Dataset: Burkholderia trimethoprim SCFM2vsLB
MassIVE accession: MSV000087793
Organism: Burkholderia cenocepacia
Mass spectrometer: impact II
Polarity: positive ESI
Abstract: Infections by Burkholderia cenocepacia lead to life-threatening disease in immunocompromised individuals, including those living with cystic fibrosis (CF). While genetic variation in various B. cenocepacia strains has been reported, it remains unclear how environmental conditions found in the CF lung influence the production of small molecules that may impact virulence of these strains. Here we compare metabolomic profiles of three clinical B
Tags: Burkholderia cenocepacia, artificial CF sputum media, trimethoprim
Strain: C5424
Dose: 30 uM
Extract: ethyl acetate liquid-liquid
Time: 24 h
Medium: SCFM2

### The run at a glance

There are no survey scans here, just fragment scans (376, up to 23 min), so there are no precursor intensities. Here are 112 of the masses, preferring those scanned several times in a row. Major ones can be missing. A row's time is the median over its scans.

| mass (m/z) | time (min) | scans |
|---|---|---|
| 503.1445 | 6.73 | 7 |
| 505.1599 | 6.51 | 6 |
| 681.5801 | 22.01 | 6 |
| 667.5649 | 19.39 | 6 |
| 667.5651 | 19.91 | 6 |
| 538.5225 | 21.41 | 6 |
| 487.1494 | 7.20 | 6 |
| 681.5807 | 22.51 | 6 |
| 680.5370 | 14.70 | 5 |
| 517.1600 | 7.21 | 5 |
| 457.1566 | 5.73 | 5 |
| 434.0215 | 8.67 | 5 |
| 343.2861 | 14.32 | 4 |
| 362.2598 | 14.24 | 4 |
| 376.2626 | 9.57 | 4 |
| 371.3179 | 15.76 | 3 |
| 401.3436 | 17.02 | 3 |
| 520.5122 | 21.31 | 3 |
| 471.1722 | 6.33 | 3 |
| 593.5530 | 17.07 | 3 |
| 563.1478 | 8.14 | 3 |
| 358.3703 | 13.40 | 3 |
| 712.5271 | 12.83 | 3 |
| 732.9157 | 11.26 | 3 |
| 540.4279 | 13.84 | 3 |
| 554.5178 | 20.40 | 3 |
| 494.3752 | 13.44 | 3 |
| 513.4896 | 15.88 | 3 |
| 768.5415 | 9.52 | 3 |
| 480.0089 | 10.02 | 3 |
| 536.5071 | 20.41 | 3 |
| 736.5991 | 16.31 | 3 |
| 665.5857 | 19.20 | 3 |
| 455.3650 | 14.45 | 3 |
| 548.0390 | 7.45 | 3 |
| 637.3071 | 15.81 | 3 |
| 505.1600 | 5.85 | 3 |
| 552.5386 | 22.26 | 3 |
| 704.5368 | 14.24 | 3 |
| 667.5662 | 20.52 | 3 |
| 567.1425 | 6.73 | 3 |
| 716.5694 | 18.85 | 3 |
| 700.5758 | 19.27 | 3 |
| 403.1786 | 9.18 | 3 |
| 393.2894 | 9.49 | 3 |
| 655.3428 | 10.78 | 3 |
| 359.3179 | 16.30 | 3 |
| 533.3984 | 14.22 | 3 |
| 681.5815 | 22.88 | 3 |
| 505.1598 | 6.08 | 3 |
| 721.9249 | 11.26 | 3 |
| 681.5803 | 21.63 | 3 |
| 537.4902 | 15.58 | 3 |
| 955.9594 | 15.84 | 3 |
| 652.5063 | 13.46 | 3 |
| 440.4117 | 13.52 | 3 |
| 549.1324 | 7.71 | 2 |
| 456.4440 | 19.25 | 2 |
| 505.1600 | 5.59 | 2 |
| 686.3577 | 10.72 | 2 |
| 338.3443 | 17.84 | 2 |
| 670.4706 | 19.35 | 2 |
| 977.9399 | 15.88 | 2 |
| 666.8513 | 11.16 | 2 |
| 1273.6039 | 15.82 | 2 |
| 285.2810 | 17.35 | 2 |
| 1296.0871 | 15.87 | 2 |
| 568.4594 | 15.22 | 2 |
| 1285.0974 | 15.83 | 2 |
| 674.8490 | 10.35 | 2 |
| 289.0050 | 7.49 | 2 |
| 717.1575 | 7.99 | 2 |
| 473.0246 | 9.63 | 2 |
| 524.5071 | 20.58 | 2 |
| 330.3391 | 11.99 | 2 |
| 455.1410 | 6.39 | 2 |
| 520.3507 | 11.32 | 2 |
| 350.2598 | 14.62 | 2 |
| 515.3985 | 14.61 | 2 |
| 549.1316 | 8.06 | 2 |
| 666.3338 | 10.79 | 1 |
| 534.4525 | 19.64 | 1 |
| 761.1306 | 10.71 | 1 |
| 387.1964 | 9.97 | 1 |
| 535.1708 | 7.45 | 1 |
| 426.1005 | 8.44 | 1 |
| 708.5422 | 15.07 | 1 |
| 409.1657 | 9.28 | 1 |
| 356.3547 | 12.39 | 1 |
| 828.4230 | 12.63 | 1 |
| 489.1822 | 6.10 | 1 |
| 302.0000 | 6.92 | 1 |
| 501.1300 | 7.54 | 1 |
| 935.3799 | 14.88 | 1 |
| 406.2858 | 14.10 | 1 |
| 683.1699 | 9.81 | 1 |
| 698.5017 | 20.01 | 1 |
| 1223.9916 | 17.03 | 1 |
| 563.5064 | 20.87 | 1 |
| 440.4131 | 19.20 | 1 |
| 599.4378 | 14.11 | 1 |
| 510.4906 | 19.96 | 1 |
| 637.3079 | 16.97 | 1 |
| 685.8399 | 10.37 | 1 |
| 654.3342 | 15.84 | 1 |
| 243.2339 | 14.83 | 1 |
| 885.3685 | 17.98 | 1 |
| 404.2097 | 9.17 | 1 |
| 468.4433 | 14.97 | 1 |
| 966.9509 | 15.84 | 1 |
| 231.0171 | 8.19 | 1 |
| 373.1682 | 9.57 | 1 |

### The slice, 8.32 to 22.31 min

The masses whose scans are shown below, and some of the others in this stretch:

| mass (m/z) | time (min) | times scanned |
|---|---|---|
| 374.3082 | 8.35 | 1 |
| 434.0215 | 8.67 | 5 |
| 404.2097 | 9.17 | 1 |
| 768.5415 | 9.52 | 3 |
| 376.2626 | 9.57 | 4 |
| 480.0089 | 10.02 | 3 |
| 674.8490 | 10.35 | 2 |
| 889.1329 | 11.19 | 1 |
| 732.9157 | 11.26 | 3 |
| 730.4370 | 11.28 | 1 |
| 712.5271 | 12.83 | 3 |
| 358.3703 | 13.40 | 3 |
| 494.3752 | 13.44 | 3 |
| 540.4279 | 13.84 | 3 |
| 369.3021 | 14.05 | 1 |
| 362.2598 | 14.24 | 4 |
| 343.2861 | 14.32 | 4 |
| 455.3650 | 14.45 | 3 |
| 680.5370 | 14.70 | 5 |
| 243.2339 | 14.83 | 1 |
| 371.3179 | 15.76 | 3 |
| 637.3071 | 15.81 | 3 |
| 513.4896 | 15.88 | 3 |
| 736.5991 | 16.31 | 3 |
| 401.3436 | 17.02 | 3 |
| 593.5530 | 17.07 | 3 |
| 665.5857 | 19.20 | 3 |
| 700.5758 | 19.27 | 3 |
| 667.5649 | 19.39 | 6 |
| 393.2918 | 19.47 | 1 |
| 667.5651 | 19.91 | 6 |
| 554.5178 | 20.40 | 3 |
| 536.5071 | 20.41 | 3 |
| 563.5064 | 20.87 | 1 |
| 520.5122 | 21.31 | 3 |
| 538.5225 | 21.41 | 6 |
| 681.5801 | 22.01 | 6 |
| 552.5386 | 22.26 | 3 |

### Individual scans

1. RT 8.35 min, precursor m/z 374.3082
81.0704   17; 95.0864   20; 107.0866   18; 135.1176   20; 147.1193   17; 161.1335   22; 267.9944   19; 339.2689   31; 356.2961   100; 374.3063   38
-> Ion formula C24H40NO2+; adduct and structure open. Confidence 0.98. Likely class: Steroids and steroid derivatives.
Structure candidates for C24H39NO2 [M+H]+, most likely first:
CC(CCC(N)=O)C1CCC2C3CC=C4CC(O)CCC4(C)C3CCC12C, p=0.43
CC(CCC=O)C1CCC2C3C(=N)CC4CC(O)CCC4(C)C3CCC12C, p=0.03
not listed, p=0.54

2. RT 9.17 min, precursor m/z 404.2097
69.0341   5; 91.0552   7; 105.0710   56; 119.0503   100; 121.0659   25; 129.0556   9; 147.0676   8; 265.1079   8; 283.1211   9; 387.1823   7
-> Likely formula C22H26O6 ([M+NH4]+, ion C22H30NO6+). Confidence 0.99.
Structure candidates for C22H26O6 [M+NH4]+, most likely first:
Cc1ccc(C2OC3COC(c4ccc(C)cc4)OC3C(C(O)CO)O2)cc1, p=0.44
Cc1ccc(C2OCC(C(O)C(O)C3COC(c4ccc(C)cc4)O3)O2)cc1, p=0.07
Cc1ccc(C2OCC(C3OC(c4ccc(C)cc4)OC3C(O)CO)O2)cc1, p=0.04
Cc1cccc(C2OC3COC(c4cccc(C)c4)OC3C(C(O)CO)O2)c1, p=0.03
not listed, p=0.42

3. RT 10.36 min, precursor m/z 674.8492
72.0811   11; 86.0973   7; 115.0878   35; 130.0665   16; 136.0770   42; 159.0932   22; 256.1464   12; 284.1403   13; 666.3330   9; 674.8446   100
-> Small ions: 115.0878 C5H11N2O+, 86.0973 C5H12N+, 72.0811 C4H10N+. Commonly read as 86.0973 (leucine or isoleucine immonium), though other structures fit.

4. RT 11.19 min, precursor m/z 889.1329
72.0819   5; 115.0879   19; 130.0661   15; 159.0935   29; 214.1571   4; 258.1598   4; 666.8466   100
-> Small ions: 115.0879 C5H11N2O+, 72.0819 C4H10N+.

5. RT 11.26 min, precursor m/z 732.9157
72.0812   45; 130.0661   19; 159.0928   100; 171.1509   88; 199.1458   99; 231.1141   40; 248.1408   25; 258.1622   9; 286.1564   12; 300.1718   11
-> Small ions: 171.1509 C9H19N2O+, 72.0812 C4H10N+.

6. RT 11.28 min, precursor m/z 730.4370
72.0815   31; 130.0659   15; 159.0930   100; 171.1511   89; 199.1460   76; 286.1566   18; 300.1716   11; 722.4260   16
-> Small ions: 171.1511 C9H19N2O+, 72.0815 C4H10N+.

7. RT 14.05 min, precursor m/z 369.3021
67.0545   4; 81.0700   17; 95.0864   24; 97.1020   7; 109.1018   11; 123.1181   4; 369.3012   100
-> Ion formula C22H41O4+; adduct and structure open. Confidence 0.98.

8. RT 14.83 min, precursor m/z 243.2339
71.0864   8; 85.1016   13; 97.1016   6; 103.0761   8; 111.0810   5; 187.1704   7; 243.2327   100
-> Likely formula C15H30O2 ([M+H]+, ion C15H31O2+). Confidence 0.97.

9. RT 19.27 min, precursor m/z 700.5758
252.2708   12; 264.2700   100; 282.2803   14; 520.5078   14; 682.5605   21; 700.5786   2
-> Likely formula C40H77NO8 ([M+H]+, ion C40H78NO8+). Confidence 1.00.

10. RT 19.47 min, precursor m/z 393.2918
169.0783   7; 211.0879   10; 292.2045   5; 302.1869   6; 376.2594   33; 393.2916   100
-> Tentative formulas, best first: C26H37N2O+, score 0.16.

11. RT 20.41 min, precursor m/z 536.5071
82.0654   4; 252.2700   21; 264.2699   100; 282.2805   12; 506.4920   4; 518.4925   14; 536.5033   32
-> Ion formula C34H66NO3+; adduct and structure open. Confidence 1.00. Likely class: Sphingolipids.

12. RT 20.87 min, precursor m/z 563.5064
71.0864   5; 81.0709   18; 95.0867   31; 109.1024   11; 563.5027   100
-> Ion formula C36H67O4+; adduct and structure open. Confidence 0.91.

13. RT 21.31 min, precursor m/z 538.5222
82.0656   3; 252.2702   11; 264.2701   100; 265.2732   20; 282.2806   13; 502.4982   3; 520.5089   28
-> Lipid Cer 18:1;O2/16:0 (C34H67NO3, [M+H]+), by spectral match.

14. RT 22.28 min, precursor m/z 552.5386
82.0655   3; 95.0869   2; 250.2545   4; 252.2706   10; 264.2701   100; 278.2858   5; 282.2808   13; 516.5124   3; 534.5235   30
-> [M+H]+ of Cer 18:1;O2/17:0, C35H69NO3; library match, given at the level the spectrum supports. (ceramide)

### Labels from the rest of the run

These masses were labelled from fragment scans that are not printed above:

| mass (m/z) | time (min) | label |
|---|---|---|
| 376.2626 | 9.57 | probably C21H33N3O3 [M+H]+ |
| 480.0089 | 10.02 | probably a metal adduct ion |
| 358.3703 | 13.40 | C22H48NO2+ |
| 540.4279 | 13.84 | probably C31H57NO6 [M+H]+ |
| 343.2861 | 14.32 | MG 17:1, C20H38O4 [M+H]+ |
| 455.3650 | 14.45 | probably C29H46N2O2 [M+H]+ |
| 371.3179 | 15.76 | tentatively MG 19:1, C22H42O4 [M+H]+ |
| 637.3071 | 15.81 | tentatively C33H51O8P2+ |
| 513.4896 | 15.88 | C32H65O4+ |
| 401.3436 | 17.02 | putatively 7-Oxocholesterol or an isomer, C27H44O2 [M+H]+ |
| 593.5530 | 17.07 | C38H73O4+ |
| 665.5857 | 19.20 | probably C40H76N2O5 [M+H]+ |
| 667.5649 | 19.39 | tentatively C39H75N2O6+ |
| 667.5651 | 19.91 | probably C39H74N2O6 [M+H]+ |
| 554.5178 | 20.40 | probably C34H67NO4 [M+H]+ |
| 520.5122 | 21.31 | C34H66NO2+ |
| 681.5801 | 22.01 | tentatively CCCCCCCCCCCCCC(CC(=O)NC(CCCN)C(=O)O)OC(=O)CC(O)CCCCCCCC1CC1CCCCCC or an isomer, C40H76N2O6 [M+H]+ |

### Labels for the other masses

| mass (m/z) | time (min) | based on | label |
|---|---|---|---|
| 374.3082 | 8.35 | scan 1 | C24H40NO2+ |
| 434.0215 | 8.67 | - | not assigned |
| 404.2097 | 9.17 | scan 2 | probably C22H26O6 [M+NH4]+ |
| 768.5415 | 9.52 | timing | probably [2M+NH4]+ of the molecule that gives 376.2626 (C21H33N3O3) |
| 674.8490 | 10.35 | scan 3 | not assigned |
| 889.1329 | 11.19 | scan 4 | not assigned |
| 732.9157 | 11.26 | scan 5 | not assigned |
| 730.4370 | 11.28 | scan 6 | not assigned |
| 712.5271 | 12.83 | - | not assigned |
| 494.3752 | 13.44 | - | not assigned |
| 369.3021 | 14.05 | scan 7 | C22H41O4+ |
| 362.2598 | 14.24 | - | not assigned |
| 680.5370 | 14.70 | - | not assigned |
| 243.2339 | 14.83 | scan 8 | probably C15H30O2 [M+H]+ |
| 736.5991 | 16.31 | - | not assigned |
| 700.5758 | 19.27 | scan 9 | probably C40H77NO8 [M+H]+ |
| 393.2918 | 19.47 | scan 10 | not assigned |
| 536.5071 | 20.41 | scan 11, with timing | probably [M+H-H2O]+ of the molecule that gives 554.5178 (C34H67NO4) |
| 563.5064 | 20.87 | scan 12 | C36H67O4+ |
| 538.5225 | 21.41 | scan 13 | putatively Cer 18:1;O2/16:0, C34H67NO3 [M+H]+ |
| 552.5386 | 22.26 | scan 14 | putatively Cer 18:1;O2/17:0, C35H69NO3 [M+H]+ |

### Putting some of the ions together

- At 9.57 min, 2 masses probably come from one molecule, C21H33N3O3: 376.2626 [M+H]+ and 768.5415 [2M+NH4]+.
- At 20.40 min, 2 masses probably come from one molecule, C34H67NO4: 554.5178 [M+H]+ and 536.5071 [M+H-H2O]+.